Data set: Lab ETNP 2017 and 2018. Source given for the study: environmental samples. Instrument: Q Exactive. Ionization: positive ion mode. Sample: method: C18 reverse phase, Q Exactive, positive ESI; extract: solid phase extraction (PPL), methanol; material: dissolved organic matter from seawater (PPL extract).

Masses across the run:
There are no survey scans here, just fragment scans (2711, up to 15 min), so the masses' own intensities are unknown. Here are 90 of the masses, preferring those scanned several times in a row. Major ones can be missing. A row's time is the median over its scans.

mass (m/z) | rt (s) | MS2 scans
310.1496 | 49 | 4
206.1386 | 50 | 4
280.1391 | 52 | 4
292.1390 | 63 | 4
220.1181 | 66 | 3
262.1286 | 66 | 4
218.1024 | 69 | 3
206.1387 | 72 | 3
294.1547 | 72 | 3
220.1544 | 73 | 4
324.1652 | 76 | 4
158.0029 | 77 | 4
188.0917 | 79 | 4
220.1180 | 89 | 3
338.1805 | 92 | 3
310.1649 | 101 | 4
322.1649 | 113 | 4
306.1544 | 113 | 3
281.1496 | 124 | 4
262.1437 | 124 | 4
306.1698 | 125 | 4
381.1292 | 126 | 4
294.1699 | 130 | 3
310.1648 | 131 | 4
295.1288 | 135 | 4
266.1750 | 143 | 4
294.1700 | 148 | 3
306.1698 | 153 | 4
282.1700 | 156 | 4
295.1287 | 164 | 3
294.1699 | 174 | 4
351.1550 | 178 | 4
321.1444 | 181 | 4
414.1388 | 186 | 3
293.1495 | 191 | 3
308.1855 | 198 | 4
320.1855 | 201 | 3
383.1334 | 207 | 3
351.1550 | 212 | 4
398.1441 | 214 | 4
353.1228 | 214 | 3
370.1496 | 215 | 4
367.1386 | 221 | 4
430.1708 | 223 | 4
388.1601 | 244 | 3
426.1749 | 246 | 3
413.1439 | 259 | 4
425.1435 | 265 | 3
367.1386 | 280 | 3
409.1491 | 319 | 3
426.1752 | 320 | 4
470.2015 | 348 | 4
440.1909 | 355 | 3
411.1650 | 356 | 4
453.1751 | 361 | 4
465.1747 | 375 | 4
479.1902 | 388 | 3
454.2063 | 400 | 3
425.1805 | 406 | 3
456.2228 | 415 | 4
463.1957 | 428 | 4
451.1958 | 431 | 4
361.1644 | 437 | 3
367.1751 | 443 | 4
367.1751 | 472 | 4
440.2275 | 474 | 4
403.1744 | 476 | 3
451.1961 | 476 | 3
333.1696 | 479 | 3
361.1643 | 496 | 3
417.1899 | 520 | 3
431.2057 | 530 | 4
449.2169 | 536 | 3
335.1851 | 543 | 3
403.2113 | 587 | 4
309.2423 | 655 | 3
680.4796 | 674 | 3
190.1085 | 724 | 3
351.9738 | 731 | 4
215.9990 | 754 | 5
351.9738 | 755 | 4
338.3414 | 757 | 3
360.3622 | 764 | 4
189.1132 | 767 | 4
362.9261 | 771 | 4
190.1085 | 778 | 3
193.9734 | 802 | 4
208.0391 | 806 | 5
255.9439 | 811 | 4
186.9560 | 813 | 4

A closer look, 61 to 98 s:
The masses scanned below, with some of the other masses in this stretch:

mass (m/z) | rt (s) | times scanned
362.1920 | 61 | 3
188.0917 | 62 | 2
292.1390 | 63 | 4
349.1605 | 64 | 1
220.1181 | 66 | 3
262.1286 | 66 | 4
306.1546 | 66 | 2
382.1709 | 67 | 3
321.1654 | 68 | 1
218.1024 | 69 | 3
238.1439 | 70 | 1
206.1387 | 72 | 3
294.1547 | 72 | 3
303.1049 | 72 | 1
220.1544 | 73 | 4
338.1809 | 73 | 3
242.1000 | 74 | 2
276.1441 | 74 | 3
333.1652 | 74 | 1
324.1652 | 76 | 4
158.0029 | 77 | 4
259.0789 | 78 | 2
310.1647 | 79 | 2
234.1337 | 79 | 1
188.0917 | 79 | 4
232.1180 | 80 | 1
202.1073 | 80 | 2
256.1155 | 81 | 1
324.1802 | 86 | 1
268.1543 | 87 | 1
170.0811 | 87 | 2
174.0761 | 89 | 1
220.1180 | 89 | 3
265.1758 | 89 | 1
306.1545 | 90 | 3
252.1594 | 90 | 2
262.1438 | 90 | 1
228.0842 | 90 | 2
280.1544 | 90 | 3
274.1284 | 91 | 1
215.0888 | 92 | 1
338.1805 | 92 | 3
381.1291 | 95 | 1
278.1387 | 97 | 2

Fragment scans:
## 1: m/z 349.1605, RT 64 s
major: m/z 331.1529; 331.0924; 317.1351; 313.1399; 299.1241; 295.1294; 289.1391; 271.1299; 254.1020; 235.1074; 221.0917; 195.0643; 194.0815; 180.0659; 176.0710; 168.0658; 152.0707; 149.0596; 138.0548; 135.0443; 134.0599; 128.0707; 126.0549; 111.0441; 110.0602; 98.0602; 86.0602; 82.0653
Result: C14H25N2O8+; most likely C14H24N2O8 as [M+H]+. No structure assigned. Confidence 0.90.
Peak assignments:
  317.1351 C13H21N2O7+
  313.1399 C14H21N2O6+
  299.1241 C13H19N2O6+
  295.1294 C14H19N2O5+
  289.1391 C12H21N2O6+
  254.1020 C12H16NO5+
  235.1074 C12H15N2O3+
  221.0917 C11H13N2O3+
  180.0659 C9H10NO3+
  176.0710 C10H10NO2+
  168.0658 C8H10NO3+
  152.0707 C8H10NO2+
  149.0596 C9H9O2+
  138.0548 C7H8NO2+
  135.0443 C8H7O2+
  134.0599 C8H8NO+
  128.0707 C6H10NO2+
  126.0549 C6H8NO2+
  111.0441 C6H7O2+
  110.0602 C6H8NO+
  98.0602 C5H8NO+
  86.0602 C4H8NO+
  82.0653 C5H8N+

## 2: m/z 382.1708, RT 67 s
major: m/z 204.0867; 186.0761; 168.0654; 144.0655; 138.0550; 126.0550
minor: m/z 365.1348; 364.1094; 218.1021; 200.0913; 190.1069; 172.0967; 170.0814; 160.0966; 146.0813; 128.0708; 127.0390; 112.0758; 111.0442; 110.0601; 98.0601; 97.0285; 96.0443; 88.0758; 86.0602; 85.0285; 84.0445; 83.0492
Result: C15H28NO10+; most likely C15H27NO10 as [M+H]+. No structure assigned. Confidence 0.98.
Peak assignments:
  218.1021 C9H16NO5+
  204.0867 C8H14NO5+
  190.1069 C8H16NO4+
  186.0761 C8H12NO4+
  170.0814 C8H12NO3+
  168.0654 C8H10NO3+
  160.0966 C7H14NO3+
  146.0813 C6H12NO3+
  144.0655 C6H10NO3+
  138.0550 C7H8NO2+
  128.0708 C6H10NO2+
  127.0390 C6H7O3+
  126.0550 C6H8NO2+
  111.0442 C6H7O2+
  110.0601 C6H8NO+
  98.0601 C5H8NO+
  97.0285 C5H5O2+
  96.0443 C5H6NO+
  88.0758 C4H10NO+
  85.0285 C4H5O2+
  84.0445 C4H6NO+
  83.0492 C5H7O+

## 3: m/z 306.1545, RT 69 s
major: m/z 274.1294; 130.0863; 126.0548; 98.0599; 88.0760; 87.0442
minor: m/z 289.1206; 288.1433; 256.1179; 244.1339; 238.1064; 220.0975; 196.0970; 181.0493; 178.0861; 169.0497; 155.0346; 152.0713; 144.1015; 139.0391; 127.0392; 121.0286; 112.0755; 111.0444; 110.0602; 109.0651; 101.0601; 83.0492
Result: Composition C13H24NO7+; not identified further. Confidence 0.99.
Peak assignments:
  288.1433 C13H22NO6+
  274.1294 C12H20NO6+
  256.1179 C12H18NO5+
  238.1064 C12H16NO4+
  220.0975 C12H14NO3+
  196.0970 C10H14NO3+
  178.0861 C10H12NO2+
  155.0346 C7H7O4+
  152.0713 C8H10NO2+
  144.1015 C7H14NO2+
  139.0391 C7H7O3+
  130.0863 C6H12NO2+
  127.0392 C6H7O3+
  126.0548 C6H8NO2+
  121.0286 C7H5O2+
  112.0755 C6H10NO+
  111.0444 C6H7O2+
  110.0602 C6H8NO+
  109.0651 C7H9O+
  101.0601 C5H9O2+
  98.0599 C5H8NO+
  88.0760 C4H10NO+
  87.0442 C4H7O2+
  83.0492 C5H7O+

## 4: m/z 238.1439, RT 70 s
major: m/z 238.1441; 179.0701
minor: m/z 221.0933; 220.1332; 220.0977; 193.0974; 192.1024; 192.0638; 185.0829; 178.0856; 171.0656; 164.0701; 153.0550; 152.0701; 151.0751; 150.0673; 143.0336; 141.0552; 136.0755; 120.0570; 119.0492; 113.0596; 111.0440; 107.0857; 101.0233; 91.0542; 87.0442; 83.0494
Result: Composition C13H20NO3+; not identified further. Confidence 1.00.
Peak assignments:
  238.1441 C13H20NO3+ precursor
  220.1332 C13H18NO2+
  192.1024 C11H14NO2+
  179.0701 C10H11O3+
  178.0856 C10H12NO2+
  152.0701 C8H10NO2+
  151.0751 C9H11O2+
  141.0552 C7H9O3+
  119.0492 C8H7O+
  113.0596 C6H9O2+
  107.0857 C8H11+
  91.0542 C7H7+
  83.0494 C5H7O+

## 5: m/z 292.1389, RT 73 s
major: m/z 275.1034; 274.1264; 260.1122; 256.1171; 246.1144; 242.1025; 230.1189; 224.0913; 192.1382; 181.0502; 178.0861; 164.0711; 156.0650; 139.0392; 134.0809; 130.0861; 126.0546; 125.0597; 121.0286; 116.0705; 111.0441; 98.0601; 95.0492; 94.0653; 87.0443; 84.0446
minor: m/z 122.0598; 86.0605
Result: Composition C12H22NO7+; not identified further. Confidence 0.99.
Peak assignments:
  260.1122 C11H18NO6+
  256.1171 C12H18NO5+
  242.1025 C11H16NO5+
  224.0913 C11H14NO4+
  181.0502 C9H9O4+
  178.0861 C10H12NO2+
  164.0711 C9H10NO2+
  156.0650 C7H10NO3+
  139.0392 C7H7O3+
  134.0809 C5H12NO3+
  130.0861 C6H12NO2+
  126.0546 C6H8NO2+
  125.0597 C7H9O2+
  122.0598 C7H8NO+
  121.0286 C7H5O2+
  116.0705 C5H10NO2+
  111.0441 C6H7O2+
  98.0601 C5H8NO+
  95.0492 C6H7O+
  94.0653 C6H8N+
  87.0443 C4H7O2+
  86.0605 C4H8NO+
  84.0446 C4H6NO+

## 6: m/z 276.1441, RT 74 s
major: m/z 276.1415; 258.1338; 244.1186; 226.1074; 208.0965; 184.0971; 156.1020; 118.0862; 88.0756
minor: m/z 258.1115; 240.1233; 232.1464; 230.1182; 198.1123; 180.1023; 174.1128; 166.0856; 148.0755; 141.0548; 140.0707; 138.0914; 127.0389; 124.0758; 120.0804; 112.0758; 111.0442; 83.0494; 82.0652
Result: Composition C12H22NO6+; not identified further. Confidence 0.99.
Peak assignments:
  276.1415 C12H22NO6+ precursor
  258.1338 C12H20NO5+
  244.1186 C11H18NO5+
  240.1233 C12H18NO4+
  226.1074 C11H16NO4+
  208.0965 C11H14NO3+
  198.1123 C10H16NO3+
  184.0971 C9H14NO3+
  180.1023 C10H14NO2+
  174.1128 C8H16NO3+
  166.0856 C9H12NO2+
  156.1020 C8H14NO2+
  148.0755 C9H10NO+
  141.0548 C7H9O3+
  140.0707 C7H10NO2+
  138.0914 C8H12NO+
  127.0389 C6H7O3+
  124.0758 C7H10NO+
  120.0804 C8H10N+
  118.0862 C5H12NO2+
  112.0758 C6H10NO+
  111.0442 C6H7O2+
  88.0756 C4H10NO+
  83.0494 C5H7O+
  82.0652 C5H8N+

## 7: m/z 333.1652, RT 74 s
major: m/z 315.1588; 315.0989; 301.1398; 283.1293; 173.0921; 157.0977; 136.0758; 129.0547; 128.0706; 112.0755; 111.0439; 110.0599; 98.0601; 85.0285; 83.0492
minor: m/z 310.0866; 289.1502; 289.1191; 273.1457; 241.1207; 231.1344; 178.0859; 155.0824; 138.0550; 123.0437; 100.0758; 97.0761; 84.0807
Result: C14H25N2O7+; most likely C14H24N2O7 as [M+H]+. No structure assigned. Confidence 0.74.
Peak assignments:
  301.1398 C13H21N2O6+
  283.1293 C13H19N2O5+
  231.1344 C10H19N2O4+
  178.0859 C10H12NO2+
  173.0921 C7H13N2O3+
  157.0977 C7H13N2O2+
  155.0824 C7H11N2O2+
  138.0550 C7H8NO2+
  136.0758 C8H10NO+
  129.0547 C6H9O3+
  128.0706 C6H10NO2+
  123.0437 C7H7O2+
  112.0755 C6H10NO+
  111.0439 C6H7O2+
  110.0599 C6H8NO+
  100.0758 C5H10NO+
  98.0601 C5H8NO+
  97.0761 C5H9N2+
  85.0285 C4H5O2+
  84.0807 C5H10N+
  83.0492 C5H7O+

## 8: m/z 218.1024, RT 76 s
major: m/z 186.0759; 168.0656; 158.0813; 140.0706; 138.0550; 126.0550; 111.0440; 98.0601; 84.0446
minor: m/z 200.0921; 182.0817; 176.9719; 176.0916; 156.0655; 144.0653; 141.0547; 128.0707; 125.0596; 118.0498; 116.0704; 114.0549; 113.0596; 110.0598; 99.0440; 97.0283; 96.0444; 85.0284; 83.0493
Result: Composition C9H16NO5+; not identified further. Confidence 1.00.
Peak assignments:
  200.0921 C9H14NO4+
  186.0759 C8H12NO4+
  182.0817 C9H12NO3+
  176.0916 C7H14NO4+
  168.0656 C8H10NO3+
  158.0813 C7H12NO3+
  156.0655 C7H10NO3+
  144.0653 C6H10NO3+
  141.0547 C7H9O3+
  140.0706 C7H10NO2+
  138.0550 C7H8NO2+
  128.0707 C6H10NO2+
  126.0550 C6H8NO2+
  125.0596 C7H9O2+
  118.0498 C4H8NO3+
  116.0704 C5H10NO2+
  114.0549 C5H8NO2+
  113.0596 C6H9O2+
  111.0440 C6H7O2+
  110.0598 C6H8NO+
  99.0440 C5H7O2+
  98.0601 C5H8NO+
  97.0283 C5H5O2+
  96.0444 C5H6NO+
  85.0284 C4H5O2+
  84.0446 C4H6NO+
  83.0493 C5H7O+

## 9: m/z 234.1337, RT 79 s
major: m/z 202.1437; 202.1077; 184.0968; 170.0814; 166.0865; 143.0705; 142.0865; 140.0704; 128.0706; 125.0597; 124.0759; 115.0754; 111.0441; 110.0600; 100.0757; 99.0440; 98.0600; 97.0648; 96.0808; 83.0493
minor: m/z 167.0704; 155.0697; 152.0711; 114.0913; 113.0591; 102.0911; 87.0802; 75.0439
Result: Tentatively N-(4-hydroxy-2,5-dimethoxy-6-methyloxan-3-yl)acetamide, COC1OC(C)C(OC)C(O)C1NC(C)=O or a related isomer (C10H19NO5, [M+H]+). Confidence 0.51.
Peak assignments:
  202.1077 C9H16NO4+
  184.0968 C9H14NO3+
  170.0814 C8H12NO3+
  167.0704 C9H11O3+
  166.0865 C9H12NO2+
  155.0697 C8H11O3+
  152.0711 C8H10NO2+
  143.0705 C7H11O3+
  142.0865 C7H12NO2+
  140.0704 C7H10NO2+
  128.0706 C6H10NO2+
  125.0597 C7H9O2+
  124.0759 C7H10NO+
  115.0754 C6H11O2+
  114.0913 C6H12NO+
  113.0591 C6H9O2+
  111.0441 C6H7O2+
  110.0600 C6H8NO+
  102.0911 C5H12NO+
  100.0757 C5H10NO+
  99.0440 C5H7O2+
  98.0600 C5H8NO+
  97.0648 C6H9O+
  96.0808 C6H10N+
  87.0802 C5H11O+
  83.0493 C5H7O+
  75.0439 C3H7O2+

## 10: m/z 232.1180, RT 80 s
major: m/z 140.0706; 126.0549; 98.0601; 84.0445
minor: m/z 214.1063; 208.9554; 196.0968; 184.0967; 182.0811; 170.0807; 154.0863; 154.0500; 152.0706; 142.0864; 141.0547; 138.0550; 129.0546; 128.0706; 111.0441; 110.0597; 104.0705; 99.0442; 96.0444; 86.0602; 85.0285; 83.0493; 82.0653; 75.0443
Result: Composition C10H18NO5+; not identified further. Confidence 1.00.
Peak assignments:
  196.0968 C10H14NO3+
  184.0967 C9H14NO3+
  182.0811 C9H12NO3+
  170.0807 C8H12NO3+
  154.0863 C8H12NO2+
  154.0500 C7H8NO3+
  142.0864 C7H12NO2+
  140.0706 C7H10NO2+
  138.0550 C7H8NO2+
  128.0706 C6H10NO2+
  126.0549 C6H8NO2+
  111.0441 C6H7O2+
  110.0597 C6H8NO+
  104.0705 C4H10NO2+
  99.0442 C5H7O2+
  98.0601 C5H8NO+
  96.0444 C5H6NO+
  86.0602 C4H8NO+
  85.0285 C4H5O2+
  84.0445 C4H6NO+
  83.0493 C5H7O+

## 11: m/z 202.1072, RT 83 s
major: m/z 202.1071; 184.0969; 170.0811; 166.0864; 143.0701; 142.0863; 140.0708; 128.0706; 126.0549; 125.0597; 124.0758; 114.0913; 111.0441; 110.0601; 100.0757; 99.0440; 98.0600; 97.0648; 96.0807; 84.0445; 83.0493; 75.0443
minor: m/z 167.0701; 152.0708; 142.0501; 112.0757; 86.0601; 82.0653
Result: Composition C9H16NO4+; not identified further. Possibly formed in the source. Confidence 1.00.
Peak assignments:
  202.1071 C9H16NO4+ precursor
  184.0969 C9H14NO3+
  170.0811 C8H12NO3+
  167.0701 C9H11O3+
  166.0864 C9H12NO2+
  152.0708 C8H10NO2+
  143.0701 C7H11O3+
  142.0863 C7H12NO2+
  142.0501 C6H8NO3+
  140.0708 C7H10NO2+
  128.0706 C6H10NO2+
  126.0549 C6H8NO2+
  125.0597 C7H9O2+
  124.0758 C7H10NO+
  114.0913 C6H12NO+
  112.0757 C6H10NO+
  111.0441 C6H7O2+
  110.0601 C6H8NO+
  100.0757 C5H10NO+
  99.0440 C5H7O2+
  98.0600 C5H8NO+
  97.0648 C6H9O+
  96.0807 C6H10N+
  86.0601 C4H8NO+
  84.0445 C4H6NO+
  83.0493 C5H7O+
  82.0653 C5H8N+
  75.0443 C3H7O2+

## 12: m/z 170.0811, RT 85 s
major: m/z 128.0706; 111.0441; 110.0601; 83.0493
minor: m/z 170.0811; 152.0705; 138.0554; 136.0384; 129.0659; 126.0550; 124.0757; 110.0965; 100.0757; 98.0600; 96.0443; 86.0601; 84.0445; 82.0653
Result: Composition C8H12NO3+; not identified further. Possibly formed in the source. Confidence 1.00.
Peak assignments:
  170.0811 C8H12NO3+ precursor
  152.0705 C8H10NO2+
  128.0706 C6H10NO2+
  126.0550 C6H8NO2+
  111.0441 C6H7O2+
  110.0601 C6H8NO+
  100.0757 C5H10NO+
  98.0600 C5H8NO+
  86.0601 C4H8NO+
  84.0445 C4H6NO+
  83.0493 C5H7O+
  82.0653 C5H8N+

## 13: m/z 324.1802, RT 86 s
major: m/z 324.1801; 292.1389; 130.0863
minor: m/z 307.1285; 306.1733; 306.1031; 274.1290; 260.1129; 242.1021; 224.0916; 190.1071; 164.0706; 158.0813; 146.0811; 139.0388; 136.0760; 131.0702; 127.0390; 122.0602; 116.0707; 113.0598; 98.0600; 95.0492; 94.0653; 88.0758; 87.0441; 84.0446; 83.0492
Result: Best ion formula, uncertain: C17H26NO5+. A better scan would help confirm this. Confidence 0.73.
Peak assignments:
  324.1801 C17H26NO5+ precursor
  242.1021 C11H16NO5+
  224.0916 C11H14NO4+
  190.1071 C8H16NO4+
  164.0706 C9H10NO2+
  158.0813 C7H12NO3+
  146.0811 C6H12NO3+
  139.0388 C7H7O3+
  136.0760 C8H10NO+
  131.0702 C6H11O3+
  130.0863 C6H12NO2+
  127.0390 C6H7O3+
  122.0602 C7H8NO+
  116.0707 C5H10NO2+
  113.0598 C6H9O2+
  98.0600 C5H8NO+
  95.0492 C6H7O+
  94.0653 C6H8N+
  88.0758 C4H10NO+
  87.0441 C4H7O2+
  84.0446 C4H6NO+
  83.0492 C5H7O+

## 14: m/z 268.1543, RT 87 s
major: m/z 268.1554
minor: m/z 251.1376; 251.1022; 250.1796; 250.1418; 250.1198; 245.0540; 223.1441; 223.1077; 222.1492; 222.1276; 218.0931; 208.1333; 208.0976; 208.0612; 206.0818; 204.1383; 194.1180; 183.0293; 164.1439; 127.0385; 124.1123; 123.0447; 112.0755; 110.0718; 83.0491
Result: Composition C14H22NO4+; not identified further. Confidence 0.96.
Peak assignments:
  268.1554 C14H22NO4+ precursor
  250.1198 C14H18O4+•
  222.1492 C13H20NO2+
  218.0931 C13H14O3+•
  208.1333 C12H18NO2+
  208.0976 C11H14NO3+
  206.0818 C11H12NO3+
  204.1383 C13H18NO+
  194.1180 C11H16NO2+
  164.1439 C11H18N+
  127.0385 C6H7O3+
  124.1123 C8H14N+
  123.0447 C7H7O2+
  112.0755 C6H10NO+
  83.0491 C5H7O+

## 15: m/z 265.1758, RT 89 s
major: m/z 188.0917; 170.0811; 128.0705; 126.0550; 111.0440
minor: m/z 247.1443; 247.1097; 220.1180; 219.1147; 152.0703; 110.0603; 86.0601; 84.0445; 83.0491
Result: C11H25N2O5+; most likely C11H21NO5 as [M+NH4]+. No structure assigned. Confidence 0.84.
Peak assignments:
  220.1180 C9H18NO5+
  188.0917 C8H14NO4+
  170.0811 C8H12NO3+
  128.0705 C6H10NO2+
  126.0550 C6H8NO2+
  111.0440 C6H7O2+
  84.0445 C4H6NO+

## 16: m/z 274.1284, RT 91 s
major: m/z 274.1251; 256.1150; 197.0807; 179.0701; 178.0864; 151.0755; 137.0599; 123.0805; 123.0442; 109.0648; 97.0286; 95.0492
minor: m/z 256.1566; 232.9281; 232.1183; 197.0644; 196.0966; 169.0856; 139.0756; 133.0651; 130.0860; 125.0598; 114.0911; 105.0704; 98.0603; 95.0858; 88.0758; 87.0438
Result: Composition C12H20NO6+; not identified further. Confidence 1.00.
Peak assignments:
  232.1183 C10H18NO5+
  197.0807 C10H13O4+
  196.0966 C10H14NO3+
  179.0701 C10H11O3+
  178.0864 C10H12NO2+
  169.0856 C9H13O3+
  151.0755 C9H11O2+
  139.0756 C8H11O2+
  137.0599 C8H9O2+
  133.0651 C9H9O+
  125.0598 C7H9O2+
  123.0805 C8H11O+
  123.0442 C7H7O2+
  109.0648 C7H9O+
  105.0704 C8H9+
  97.0286 C5H5O2+
  95.0858 C7H11+
  95.0492 C6H7O+
  87.0438 C4H7O2+

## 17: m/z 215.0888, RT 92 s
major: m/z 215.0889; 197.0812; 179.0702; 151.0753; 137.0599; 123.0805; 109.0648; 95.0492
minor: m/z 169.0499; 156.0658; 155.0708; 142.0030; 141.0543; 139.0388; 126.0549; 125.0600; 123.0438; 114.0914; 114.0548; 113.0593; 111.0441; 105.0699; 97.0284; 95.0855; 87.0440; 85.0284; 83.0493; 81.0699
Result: Best ion formula, uncertain: C8H16NaO5+. A better scan would help confirm this. Confidence 0.74.
Peak assignments:
  215.0889 C8H16NaO5+ precursor
  155.0708 C8H11O3+
  141.0543 C7H9O3+
  137.0599 C8H9O2+
  125.0600 C7H9O2+
  123.0805 C8H11O+
  123.0438 C7H7O2+
  113.0593 C6H9O2+
  111.0441 C6H7O2+
  109.0648 C7H9O+
  105.0699 C8H9+
  97.0284 C5H5O2+
  95.0855 C7H11+
  95.0492 C6H7O+
  87.0440 C4H7O2+
  85.0284 C4H5O2+
  83.0493 C5H7O+
  81.0699 C6H9+

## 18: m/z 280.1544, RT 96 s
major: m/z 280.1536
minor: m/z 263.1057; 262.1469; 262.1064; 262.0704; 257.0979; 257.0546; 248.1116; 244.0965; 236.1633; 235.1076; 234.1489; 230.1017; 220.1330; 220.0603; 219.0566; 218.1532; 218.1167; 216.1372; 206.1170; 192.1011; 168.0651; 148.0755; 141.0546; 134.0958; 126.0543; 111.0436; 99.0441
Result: Best ion formula, uncertain: C15H22NO4+.

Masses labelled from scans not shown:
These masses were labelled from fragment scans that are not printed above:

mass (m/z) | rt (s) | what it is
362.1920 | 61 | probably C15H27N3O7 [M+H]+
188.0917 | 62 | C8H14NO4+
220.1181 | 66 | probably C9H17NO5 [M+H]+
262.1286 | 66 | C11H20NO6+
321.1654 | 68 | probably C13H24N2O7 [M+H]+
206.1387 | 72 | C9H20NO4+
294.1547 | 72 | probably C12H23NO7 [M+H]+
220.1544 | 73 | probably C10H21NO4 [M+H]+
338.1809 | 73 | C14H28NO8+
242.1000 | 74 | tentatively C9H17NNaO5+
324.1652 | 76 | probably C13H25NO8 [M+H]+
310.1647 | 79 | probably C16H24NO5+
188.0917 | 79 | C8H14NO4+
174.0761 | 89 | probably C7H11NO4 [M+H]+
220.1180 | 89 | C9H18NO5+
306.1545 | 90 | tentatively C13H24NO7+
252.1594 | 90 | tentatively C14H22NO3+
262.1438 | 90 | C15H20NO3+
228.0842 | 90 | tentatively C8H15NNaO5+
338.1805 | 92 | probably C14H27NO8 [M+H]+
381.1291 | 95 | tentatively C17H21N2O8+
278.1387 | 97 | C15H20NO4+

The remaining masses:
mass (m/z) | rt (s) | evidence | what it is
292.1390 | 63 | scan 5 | C12H22NO7+
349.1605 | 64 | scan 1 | probably C14H24N2O8 [M+H]+
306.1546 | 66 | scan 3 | C13H24NO7+
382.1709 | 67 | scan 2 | probably C15H27NO10 [M+H]+
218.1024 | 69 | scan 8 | C9H16NO5+
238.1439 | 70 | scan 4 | C13H20NO3+
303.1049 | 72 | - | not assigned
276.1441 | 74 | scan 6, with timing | probably [M+H-H2O]+ of the molecule that gives 294.1547 (C12H23NO7)
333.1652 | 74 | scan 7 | probably C14H24N2O7 [M+H]+
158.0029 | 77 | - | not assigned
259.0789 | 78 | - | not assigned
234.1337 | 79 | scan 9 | tentatively N-(4-hydroxy-2,5-dimethoxy-6-methyloxan-3-yl)acetamide or an isomer, C10H19NO5 [M+H]+
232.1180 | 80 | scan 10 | C10H18NO5+
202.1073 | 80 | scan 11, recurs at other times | C9H16NO4+ (perhaps background, or a peak's tail)
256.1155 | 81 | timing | probably [M+Na]+ of the molecule that gives 234.1337 (C10H19NO5)
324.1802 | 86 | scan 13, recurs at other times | tentatively C17H26NO5+ (perhaps background, or a peak's tail)
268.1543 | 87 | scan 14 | C14H22NO4+
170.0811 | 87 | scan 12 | C8H12NO3+
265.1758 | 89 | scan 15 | probably C11H21NO5 [M+NH4]+
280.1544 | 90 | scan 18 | tentatively C15H22NO4+
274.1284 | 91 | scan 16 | C12H20NO6+
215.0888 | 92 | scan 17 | tentatively C8H16NaO5+

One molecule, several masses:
- At 72 s, 2 masses probably come from one molecule, C12H23NO7: 294.1547 [M+H]+ and 276.1441 [M+H-H2O]+.
- At 79 s, 2 masses probably come from one molecule, tentatively N-(4-hydroxy-2,5-dimethoxy-6-methyloxan-3-yl)acetamide or an isomer (C10H19NO5): 234.1337 [M+H]+ and 256.1155 [M+Na]+.